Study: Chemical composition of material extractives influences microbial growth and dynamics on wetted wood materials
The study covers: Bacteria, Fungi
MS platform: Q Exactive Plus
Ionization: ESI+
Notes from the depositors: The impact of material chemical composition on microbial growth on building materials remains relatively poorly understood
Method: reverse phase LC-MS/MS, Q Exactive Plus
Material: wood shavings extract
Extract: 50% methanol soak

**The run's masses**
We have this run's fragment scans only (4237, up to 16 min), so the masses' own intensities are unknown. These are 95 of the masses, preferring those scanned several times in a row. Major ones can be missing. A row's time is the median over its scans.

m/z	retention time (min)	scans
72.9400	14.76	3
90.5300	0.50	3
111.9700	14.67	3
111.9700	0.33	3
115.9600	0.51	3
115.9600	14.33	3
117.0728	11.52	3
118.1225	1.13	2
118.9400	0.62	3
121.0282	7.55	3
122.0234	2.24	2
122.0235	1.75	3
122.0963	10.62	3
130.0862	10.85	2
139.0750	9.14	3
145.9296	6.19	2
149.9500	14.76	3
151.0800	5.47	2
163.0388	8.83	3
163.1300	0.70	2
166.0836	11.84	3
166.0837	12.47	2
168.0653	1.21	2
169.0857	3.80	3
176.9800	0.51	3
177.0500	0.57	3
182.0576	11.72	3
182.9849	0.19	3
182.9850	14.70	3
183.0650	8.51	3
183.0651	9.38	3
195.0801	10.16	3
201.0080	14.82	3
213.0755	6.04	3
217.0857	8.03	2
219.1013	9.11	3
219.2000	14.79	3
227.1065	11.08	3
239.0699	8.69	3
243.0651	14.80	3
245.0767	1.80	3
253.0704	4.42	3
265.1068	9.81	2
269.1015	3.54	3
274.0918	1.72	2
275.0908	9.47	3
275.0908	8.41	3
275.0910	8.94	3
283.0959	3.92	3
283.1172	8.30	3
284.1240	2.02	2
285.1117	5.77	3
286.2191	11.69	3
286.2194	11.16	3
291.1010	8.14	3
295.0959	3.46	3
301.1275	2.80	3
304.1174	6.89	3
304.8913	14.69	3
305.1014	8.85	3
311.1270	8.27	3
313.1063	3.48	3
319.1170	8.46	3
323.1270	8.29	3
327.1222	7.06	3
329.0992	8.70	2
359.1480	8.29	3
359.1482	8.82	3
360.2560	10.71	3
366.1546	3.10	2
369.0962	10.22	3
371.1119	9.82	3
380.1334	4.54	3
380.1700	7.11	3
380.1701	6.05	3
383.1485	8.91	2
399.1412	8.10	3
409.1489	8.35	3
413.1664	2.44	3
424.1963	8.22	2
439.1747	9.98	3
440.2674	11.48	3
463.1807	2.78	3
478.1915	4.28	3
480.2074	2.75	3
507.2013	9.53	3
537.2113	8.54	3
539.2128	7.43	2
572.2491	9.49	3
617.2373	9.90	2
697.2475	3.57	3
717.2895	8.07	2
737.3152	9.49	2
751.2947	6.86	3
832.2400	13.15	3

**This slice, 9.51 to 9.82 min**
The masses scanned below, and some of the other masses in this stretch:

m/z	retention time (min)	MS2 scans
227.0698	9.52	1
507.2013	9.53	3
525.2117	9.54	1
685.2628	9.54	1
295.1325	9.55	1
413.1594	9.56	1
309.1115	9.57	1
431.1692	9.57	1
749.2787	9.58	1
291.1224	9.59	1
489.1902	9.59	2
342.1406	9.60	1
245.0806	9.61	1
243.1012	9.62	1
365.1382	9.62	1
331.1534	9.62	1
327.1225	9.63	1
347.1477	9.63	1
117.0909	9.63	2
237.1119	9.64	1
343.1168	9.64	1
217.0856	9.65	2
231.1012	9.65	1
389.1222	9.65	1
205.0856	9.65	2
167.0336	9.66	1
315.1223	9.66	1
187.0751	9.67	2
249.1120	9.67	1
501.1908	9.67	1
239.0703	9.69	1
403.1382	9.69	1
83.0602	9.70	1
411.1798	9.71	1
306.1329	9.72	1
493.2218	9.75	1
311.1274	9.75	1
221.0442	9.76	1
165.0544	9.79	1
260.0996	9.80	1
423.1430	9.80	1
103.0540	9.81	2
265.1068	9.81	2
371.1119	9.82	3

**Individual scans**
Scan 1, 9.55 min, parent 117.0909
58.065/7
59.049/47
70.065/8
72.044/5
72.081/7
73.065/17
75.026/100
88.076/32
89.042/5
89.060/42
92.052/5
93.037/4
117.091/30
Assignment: Tentative composition C6H13O2+. May be an in-source fragment.

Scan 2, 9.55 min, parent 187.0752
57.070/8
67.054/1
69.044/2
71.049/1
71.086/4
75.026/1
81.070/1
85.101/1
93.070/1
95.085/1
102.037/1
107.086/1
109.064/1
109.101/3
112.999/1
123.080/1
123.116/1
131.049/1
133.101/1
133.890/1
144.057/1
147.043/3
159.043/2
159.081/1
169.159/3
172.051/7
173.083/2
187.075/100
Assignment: Tentative composition C12H11O2+.

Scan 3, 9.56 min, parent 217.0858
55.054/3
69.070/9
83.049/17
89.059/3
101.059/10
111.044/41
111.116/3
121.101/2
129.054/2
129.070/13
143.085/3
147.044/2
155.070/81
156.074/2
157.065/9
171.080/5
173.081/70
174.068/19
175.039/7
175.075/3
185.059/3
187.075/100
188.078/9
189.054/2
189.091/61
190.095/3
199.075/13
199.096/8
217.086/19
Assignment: Ion formula C13H13O3+; adduct and structure open. Estimated probability 1.00.
Assigned peaks: 217.086 C13H13O3+ (precursor); 199.075 C13H11O2+ (loss of H2O); 189.091 C12H13O2+ (loss of CO); 187.075 C12H11O2+ (loss of CH2O); 175.039 C10H7O3+ (loss of C3H6); 171.080 C12H11O+ (loss of CH2O2); 157.065 C11H9O+ (loss of C2H4O2); 129.070 C10H9+ (loss of C3H4O3); 111.044 C6H7O2+; 101.059 C5H9O2+; 83.049 C5H7O+; 69.070 C5H9+

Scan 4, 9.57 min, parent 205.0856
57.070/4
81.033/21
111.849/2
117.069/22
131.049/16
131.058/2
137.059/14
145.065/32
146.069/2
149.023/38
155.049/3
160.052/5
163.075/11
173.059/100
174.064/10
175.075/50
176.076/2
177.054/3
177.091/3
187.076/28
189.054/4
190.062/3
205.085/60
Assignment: Ion formula C12H13O3+; adduct and structure open. Estimated probability 1.00.
Assigned peaks: 205.085 C12H13O3+ (precursor); 187.076 C12H11O2+ (loss of H2O); 175.075 C11H11O2+ (loss of CH2O); 173.059 C11H9O2+ (loss of CH4O); 163.075 C10H11O2+ (loss of C2H2O); 149.023 C8H5O3+ (loss of C4H8); 145.065 C10H9O+ (loss of C2H4O2); 137.059 C8H9O2+ (loss of C4H4O); 131.049 C9H7O+ (loss of C3H6O2); 117.069 C9H9+ (loss of C3H4O3); 81.033 C5H5O+

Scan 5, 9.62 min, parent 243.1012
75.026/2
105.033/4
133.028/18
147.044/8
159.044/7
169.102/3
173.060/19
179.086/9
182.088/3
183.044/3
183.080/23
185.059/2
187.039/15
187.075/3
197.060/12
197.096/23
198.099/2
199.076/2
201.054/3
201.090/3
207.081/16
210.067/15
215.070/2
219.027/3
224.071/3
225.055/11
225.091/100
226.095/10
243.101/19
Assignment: Likely formula C15H14O3 ([M+H]+, ion C15H15O3+). Estimated probability 1.00.
Structure candidates for C15H14O3 [M+H]+, most likely first: Dunnione, (S)-, CC1OC2=C(C(=O)C(=O)c3ccccc32)C1(C)C (39%); 2,2-dimethyl-4a,10a-dihydrobenzo[g]chromene-5,10-dione, CC1(C)C=CC2C(=O)c3ccccc3C(=O)C2O1 (12%); CC1(C)C2=C(CC1O)C(=O)c1ccccc1C2=O (8%); 3-(3-methylbut-2-en-2-yl)naphthalene-1,2,4-trione, CC(C)=C(C)C1C(=O)C(=O)c2ccccc2C1=O (3%); not listed (38%)
Assigned peaks: 243.101 C15H15O3+ (precursor); 225.091 C15H13O2+ (loss of H2O); 207.081 C15H11O+ (loss of 2 H2O); 197.096 C14H13O+ (loss of CH2O2); 197.060 C13H9O2+ (loss of C2H6O); 187.039 C11H7O3+ (loss of C4H8); 183.080 C13H11O+ (loss of C2H4O2); 179.086 C14H11+ (loss of CH2O2 + H2O); 173.060 C11H9O2+ (loss of C4H6O); 159.044 C10H7O2+ (loss of C5H8O); 147.044 C9H7O2+ (loss of C6H8O); 133.028 C8H5O2+

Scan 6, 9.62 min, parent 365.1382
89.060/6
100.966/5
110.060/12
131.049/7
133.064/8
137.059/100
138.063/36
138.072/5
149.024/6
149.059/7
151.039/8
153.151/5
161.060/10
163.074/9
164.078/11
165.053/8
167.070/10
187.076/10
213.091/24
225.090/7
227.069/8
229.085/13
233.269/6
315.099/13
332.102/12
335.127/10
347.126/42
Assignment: Tentative composition C22H21O5+. Estimated probability 0.80.
Assigned peaks: 347.126 C22H19O4+ (loss of H2O); 335.127 C21H19O4+ (loss of CH2O); 315.099 C21H15O3+; 229.085 C14H13O3+; 227.069 C14H11O3+; 225.090 C15H13O2+; 213.091 C14H13O2+; 187.076 C12H11O2+; 167.070 C9H11O3+; 165.053 C9H9O3+; 163.074 C10H11O2+; 161.060 C10H9O2+; 151.039 C8H7O3+; 149.059 C9H9O2+; 149.024 C8H5O3+; 137.059 C8H9O2+; 133.064 C9H9O+; 131.049 C9H7O+

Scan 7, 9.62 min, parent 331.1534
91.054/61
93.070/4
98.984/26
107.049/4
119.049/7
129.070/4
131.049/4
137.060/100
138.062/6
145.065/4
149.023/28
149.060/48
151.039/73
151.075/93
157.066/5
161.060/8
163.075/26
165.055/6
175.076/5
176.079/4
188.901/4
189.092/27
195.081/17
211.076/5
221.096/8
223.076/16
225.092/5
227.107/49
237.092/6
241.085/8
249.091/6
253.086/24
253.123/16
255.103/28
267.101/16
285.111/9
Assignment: Likely formula C19H22O5 ([M+H]+, ion C19H23O5+). Estimated probability 0.92.
Assigned peaks: 285.111 C17H17O4+ (loss of C2H6O); 267.101 C17H15O3+; 255.103 C16H15O3+ (loss of C3H8O2); 253.123 C17H17O2+ (loss of C2H6O3); 253.086 C16H13O3+; 249.091 C17H13O2+; 241.085 C15H13O3+ (loss of C4H10O2); 237.092 C16H13O2+; 227.107 C15H15O2+; 225.092 C15H13O2+; 221.096 C16H13O+; 211.076 C14H11O2+; 195.081 C14H11O+; 189.092 C12H13O2+; 175.076 C11H11O2+; 165.055 C9H9O3+; 163.075 C10H11O2+; 161.060 C10H9O2+; 157.066 C11H9O+; 151.075 C9H11O2+; 151.039 C8H7O3+; 149.060 C9H9O2+; 149.023 C8H5O3+; 145.065 C10H9O+; 137.060 C8H9O2+; 129.070 C10H9+; 119.049 C8H7O+; 107.049 C7H7O+; 91.054 C7H7+

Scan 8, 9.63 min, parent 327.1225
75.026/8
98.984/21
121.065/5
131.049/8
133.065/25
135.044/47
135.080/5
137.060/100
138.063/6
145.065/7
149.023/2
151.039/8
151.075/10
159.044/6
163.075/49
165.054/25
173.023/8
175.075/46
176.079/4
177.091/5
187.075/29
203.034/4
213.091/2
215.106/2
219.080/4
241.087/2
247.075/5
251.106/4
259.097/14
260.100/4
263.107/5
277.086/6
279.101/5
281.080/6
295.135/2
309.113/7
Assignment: Level 4: C19H19O5+.
Assigned peaks: 309.113 C19H17O4+ (loss of H2O); 281.080 C17H13O4+ (loss of C2H6O); 279.101 C18H15O3+ (loss of CH4O2); 277.086 C18H13O3+; 263.107 C18H15O2+ (loss of CH2O2 + H2O); 259.097 C15H15O4+ (loss of C4H4O); 251.106 C17H15O2+ (loss of C2H4O3); 247.075 C17H11O2+; 219.080 C16H11O+; 203.034 C11H7O4+; 187.075 C12H11O2+; 177.091 C11H13O2+; 175.075 C11H11O2+; 165.054 C9H9O3+; 163.075 C10H11O2+; 159.044 C10H7O2+; 151.075 C9H11O2+; 151.039 C8H7O3+; 145.065 C10H9O+; 137.060 C8H9O2+; 135.080 C9H11O+; 135.044 C8H7O2+; 133.065 C9H9O+; 131.049 C9H7O+; 121.065 C8H9O+

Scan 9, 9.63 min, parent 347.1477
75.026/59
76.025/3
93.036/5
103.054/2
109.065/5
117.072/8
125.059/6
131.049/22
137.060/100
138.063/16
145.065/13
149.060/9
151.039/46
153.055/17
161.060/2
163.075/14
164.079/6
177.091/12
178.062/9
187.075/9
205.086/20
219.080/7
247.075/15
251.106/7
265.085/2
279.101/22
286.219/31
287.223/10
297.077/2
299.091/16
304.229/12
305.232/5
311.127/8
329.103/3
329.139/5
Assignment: Likely formula C19H22O6 ([M+H]+, ion C19H23O6+). Estimated probability 0.98.
Assigned peaks: 329.139 C19H21O5+ (loss of H2O); 311.127 C19H19O4+ (loss of 2 H2O); 299.091 C17H15O5+; 279.101 C18H15O3+; 251.106 C17H15O2+; 247.075 C17H11O2+; 219.080 C16H11O+; 205.086 C12H13O3+; 187.075 C12H11O2+; 177.091 C11H13O2+; 163.075 C10H11O2+; 153.055 C8H9O3+; 151.039 C8H7O3+; 149.060 C9H9O2+; 145.065 C10H9O+; 137.060 C8H9O2+; 131.049 C9H7O+; 125.059 C7H9O2+; 109.065 C7H9O+

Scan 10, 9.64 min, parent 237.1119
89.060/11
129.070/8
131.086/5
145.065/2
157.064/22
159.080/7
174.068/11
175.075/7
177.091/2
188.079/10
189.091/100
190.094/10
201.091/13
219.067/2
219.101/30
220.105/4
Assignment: Likely formula C13H16O4 ([M+H]+, ion C13H17O4+). Estimated probability 0.96.
Structure candidates for C13H16O4 [M+H]+, most likely first: COc1cc(C2OCC3COCC32)ccc1O (34%); COc1cc(C23COCC2COC3)ccc1O (14%); not listed (52%)
Assigned peaks: 219.101 C13H15O3+ (loss of H2O); 201.091 C13H13O2+ (loss of 2 H2O); 189.091 C12H13O2+ (loss of CH4O2); 175.075 C11H11O2+ (loss of C2H6O2); 159.080 C11H11O+ (loss of C2H6O3); 157.064 C11H9O+; 131.086 C10H11+; 129.070 C10H9+; 89.060 C4H9O2+

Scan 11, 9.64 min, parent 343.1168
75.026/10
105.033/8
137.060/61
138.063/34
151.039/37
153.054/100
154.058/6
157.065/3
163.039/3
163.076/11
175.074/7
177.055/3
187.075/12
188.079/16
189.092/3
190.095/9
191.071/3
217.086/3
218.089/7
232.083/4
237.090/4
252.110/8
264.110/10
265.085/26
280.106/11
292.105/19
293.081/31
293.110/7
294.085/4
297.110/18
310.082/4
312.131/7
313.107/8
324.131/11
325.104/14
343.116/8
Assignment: Tentative composition C19H19O6+. Estimated probability 0.81.
Assigned peaks: 343.116 C19H19O6+ (precursor); 325.104 C19H17O5+ (loss of H2O); 313.107 C18H17O5+ (loss of CH2O); 297.110 C18H17O4+ (loss of CH2O2); 293.081 C18H13O4+; 265.085 C17H13O3+ (loss of C2H6O3); 187.075 C12H11O2+; 175.074 C11H11O2+; 163.076 C10H11O2+; 153.054 C8H9O3+; 151.039 C8H7O3+; 137.060 C8H9O2+; 105.033 C7H5O+

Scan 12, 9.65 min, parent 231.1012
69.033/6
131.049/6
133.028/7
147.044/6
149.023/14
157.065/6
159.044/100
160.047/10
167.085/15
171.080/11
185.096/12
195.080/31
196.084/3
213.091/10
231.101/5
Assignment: Ion formula C14H15O3+; adduct and structure open. Estimated probability 1.00.
Assigned peaks: 231.101 C14H15O3+ (precursor); 213.091 C14H13O2+ (loss of H2O); 195.080 C14H11O+ (loss of 2 H2O); 185.096 C13H13O+ (loss of CH2O2); 171.080 C12H11O+ (loss of C2H4O2); 167.085 C13H11+ (loss of CH2O2 + H2O); 159.044 C10H7O2+ (loss of C4H8O); 157.065 C11H9O+ (loss of C3H6O2); 149.023 C8H5O3+ (loss of C6H10); 147.044 C9H7O2+ (loss of C5H8O); 133.028 C8H5O2+ (loss of C6H10O); 131.049 C9H7O+; 69.033 C4H5O+

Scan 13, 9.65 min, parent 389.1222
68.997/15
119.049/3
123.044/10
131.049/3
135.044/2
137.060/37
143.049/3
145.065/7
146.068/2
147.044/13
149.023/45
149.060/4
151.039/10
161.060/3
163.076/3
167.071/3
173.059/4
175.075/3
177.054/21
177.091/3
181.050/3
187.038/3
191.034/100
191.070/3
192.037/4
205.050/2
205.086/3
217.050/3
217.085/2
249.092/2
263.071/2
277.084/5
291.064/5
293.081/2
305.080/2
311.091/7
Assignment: Likely formula C20H20O8 ([M+H]+, ion C20H21O8+). Estimated probability 0.84.
Assigned peaks: 311.091 C18H15O5+ (loss of C2H6O3); 291.064 C18H11O4+; 277.084 C18H13O3+; 191.034 C10H7O4+; 177.054 C10H9O3+; 173.059 C11H9O2+; 151.039 C8H7O3+; 149.023 C8H5O3+; 147.044 C9H7O2+; 145.065 C10H9O+; 137.060 C8H9O2+; 123.044 C7H7O2+; 68.997 C3HO2+

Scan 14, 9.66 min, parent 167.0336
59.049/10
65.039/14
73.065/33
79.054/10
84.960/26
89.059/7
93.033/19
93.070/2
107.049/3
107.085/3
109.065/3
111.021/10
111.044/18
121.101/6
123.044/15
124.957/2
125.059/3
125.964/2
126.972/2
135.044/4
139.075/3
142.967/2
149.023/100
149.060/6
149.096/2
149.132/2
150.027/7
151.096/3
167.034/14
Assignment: Likely formula C8H6O4 ([M+H]+, ion C8H7O4+). Estimated probability 0.88.
Structure candidates for C8H6O4 [M+H]+, most likely first: 4H-furo[3,2-c]pyran-3-carboxylic acid, O=C(O)c1coc2c1COC=C2 (6%); O=C(O)c1cc(O)c2c(c1O)C2 (4%); not listed (90%)
Assigned peaks: 167.034 C8H7O4+ (precursor); 149.023 C8H5O3+ (loss of H2O); 123.044 C7H7O2+ (loss of CO2); 111.044 C6H7O2+ (loss of C2O2); 93.033 C6H5O+ (loss of C2H2O3); 79.054 C6H7+ (loss of C2O4); 65.039 C5H5+

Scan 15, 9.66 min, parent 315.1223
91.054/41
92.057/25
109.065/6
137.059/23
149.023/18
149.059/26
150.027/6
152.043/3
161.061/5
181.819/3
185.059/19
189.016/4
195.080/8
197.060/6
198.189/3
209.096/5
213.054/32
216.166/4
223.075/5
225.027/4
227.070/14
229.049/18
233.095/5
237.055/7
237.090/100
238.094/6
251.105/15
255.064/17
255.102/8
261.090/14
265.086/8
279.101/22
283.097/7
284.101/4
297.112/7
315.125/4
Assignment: Likely formula C18H18O5 ([M+H]+, ion C18H19O5+). Estimated probability 0.83.
Assigned peaks: 315.125 C18H19O5+ (precursor); 297.112 C18H17O4+ (loss of H2O); 283.097 C17H15O4+ (loss of CH4O); 279.101 C18H15O3+ (loss of 2 H2O); 265.086 C17H13O3+; 261.090 C18H13O2+ (loss of 3 H2O); 255.102 C16H15O3+ (loss of C2H4O2); 255.064 C15H11O4+ (loss of C3H8O); 251.105 C17H15O2+ (loss of CH2O2 + H2O); 237.090 C16H13O2+ (loss of C2H6O3); 237.055 C15H9O3+; 233.095 C17H13O+; 229.049 C13H9O4+ (loss of C5H10O); 227.070 C14H11O3+ (loss of C4H8O2); 223.075 C15H11O2+ (loss of C3H8O3); 213.054 C13H9O3+; 209.096 C15H13O+; 197.060 C13H9O2+; 195.080 C14H11O+; 185.059 C12H9O2+; 161.061 C10H9O2+; 149.059 C9H9O2+; 149.023 C8H5O3+; 137.059 C8H9O2+; 109.065 C7H9O+; 91.054 C7H7+

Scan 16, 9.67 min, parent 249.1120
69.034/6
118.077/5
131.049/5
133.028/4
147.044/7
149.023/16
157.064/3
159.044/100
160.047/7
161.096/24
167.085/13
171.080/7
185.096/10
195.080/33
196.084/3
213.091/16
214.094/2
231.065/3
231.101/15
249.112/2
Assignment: Likely formula C14H16O4 ([M+H]+, ion C14H17O4+). Estimated probability 0.88.
Assigned peaks: 249.112 C14H17O4+ (precursor); 231.101 C14H15O3+ (loss of H2O); 213.091 C14H13O2+ (loss of 2 H2O); 195.080 C14H11O+ (loss of 3 H2O); 185.096 C13H13O+ (loss of CH2O2 + H2O); 171.080 C12H11O+ (loss of C2H6O3); 167.085 C13H11+; 161.096 C11H13O+ (loss of C3H4O3); 159.044 C10H7O2+ (loss of C4H10O2); 149.023 C8H5O3+; 147.044 C9H7O2+; 133.028 C8H5O2+; 131.049 C9H7O+; 69.034 C4H5O+

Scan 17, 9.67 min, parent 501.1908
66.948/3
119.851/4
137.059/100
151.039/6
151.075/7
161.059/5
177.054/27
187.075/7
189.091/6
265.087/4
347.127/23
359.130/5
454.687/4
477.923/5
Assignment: Tentative composition C25H34KO8+. Another ion of the same compound would help confirm this. Estimated probability 0.55.
Assigned peaks: 265.087 C17H13O3+; 189.091 C12H13O2+; 187.075 C12H11O2+; 177.054 C10H9O3+; 161.059 C10H9O2+; 151.075 C9H11O2+; 151.039 C8H7O3+; 137.059 C8H9O2+

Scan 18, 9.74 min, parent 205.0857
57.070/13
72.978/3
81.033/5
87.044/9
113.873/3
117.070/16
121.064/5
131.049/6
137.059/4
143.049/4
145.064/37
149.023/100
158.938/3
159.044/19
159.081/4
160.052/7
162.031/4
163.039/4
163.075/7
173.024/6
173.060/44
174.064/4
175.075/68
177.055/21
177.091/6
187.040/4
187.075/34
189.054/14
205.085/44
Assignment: Ion formula C12H13O3+; adduct and structure open. Estimated probability 1.00.
Assigned peaks: 205.085 C12H13O3+ (precursor); 189.054 C11H9O3+ (loss of CH4); 187.075 C12H11O2+ (loss of H2O); 177.091 C11H13O2+ (loss of CO); 177.055 C10H9O3+ (loss of C2H4); 175.075 C11H11O2+ (loss of CH2O); 173.060 C11H9O2+ (loss of CH4O); 163.075 C10H11O2+ (loss of C2H2O); 159.081 C11H11O+ (loss of CH2O2); 159.044 C10H7O2+ (loss of C2H6O); 149.023 C8H5O3+ (loss of C4H8); 145.064 C10H9O+ (loss of C2H4O2); 143.049 C10H7O+ (loss of C2H6O2); 131.049 C9H7O+ (loss of C3H6O2); 121.064 C8H9O+ (loss of C4H4O2); 117.070 C9H9+ (loss of C3H4O3); 87.044 C4H7O2+; 81.033 C5H5O+; 57.070 C4H9+

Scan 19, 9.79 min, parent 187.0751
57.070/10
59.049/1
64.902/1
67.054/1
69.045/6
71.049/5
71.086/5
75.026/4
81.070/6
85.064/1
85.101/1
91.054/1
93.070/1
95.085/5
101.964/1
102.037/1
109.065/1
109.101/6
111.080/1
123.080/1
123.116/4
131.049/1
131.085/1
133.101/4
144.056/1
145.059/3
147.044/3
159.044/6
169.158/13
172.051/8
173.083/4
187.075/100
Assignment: Tentative composition C12H11O2+. Another ion of the same compound would help confirm this.

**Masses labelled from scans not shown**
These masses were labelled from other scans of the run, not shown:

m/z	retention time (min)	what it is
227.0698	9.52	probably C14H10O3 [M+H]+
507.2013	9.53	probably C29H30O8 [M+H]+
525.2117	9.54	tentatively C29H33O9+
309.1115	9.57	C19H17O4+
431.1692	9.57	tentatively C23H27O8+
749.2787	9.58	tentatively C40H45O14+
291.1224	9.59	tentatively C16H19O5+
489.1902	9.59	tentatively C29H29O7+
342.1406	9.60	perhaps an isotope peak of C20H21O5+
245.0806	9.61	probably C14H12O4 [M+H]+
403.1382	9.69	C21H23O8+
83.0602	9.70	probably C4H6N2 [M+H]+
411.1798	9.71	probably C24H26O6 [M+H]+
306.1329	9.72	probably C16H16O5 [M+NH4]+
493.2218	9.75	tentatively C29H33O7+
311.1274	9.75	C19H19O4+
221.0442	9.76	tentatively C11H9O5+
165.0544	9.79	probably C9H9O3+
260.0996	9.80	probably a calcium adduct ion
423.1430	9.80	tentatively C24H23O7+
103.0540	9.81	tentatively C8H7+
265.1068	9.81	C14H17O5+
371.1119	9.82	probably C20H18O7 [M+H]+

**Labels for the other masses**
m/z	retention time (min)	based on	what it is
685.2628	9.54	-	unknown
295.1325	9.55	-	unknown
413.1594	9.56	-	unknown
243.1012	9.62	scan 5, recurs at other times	probably C15H14O3 [M+H]+ (perhaps background, or a peak's tail)
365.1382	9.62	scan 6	tentatively C22H21O5+
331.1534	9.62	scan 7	probably C19H22O5 [M+H]+
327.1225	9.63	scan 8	C19H19O5+
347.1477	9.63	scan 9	probably C19H22O6 [M+H]+
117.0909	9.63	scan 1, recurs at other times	tentatively C6H13O2+ (perhaps background, or a peak's tail)
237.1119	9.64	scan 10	probably C13H16O4 [M+H]+
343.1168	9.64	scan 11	tentatively C19H19O6+
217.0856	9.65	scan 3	C13H13O3+
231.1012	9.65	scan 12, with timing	probably [M+H-H2O]+ of the molecule that gives 249.1120 (C14H16O4)
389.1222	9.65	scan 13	probably C20H20O8 [M+H]+
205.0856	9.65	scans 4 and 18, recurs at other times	C12H13O3+ (perhaps background, or a peak's tail)
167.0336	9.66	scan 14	probably C8H6O4 [M+H]+
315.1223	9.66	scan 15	probably C18H18O5 [M+H]+
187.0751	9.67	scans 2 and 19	tentatively C12H11O2+
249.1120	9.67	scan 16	probably C14H16O4 [M+H]+
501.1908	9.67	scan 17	tentatively C25H34KO8+
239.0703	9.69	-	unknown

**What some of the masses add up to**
- At 9.67 min, 2 masses probably come from one molecule, C14H16O4: 249.1120 [M+H]+ and 231.1012 [M+H-H2O]+.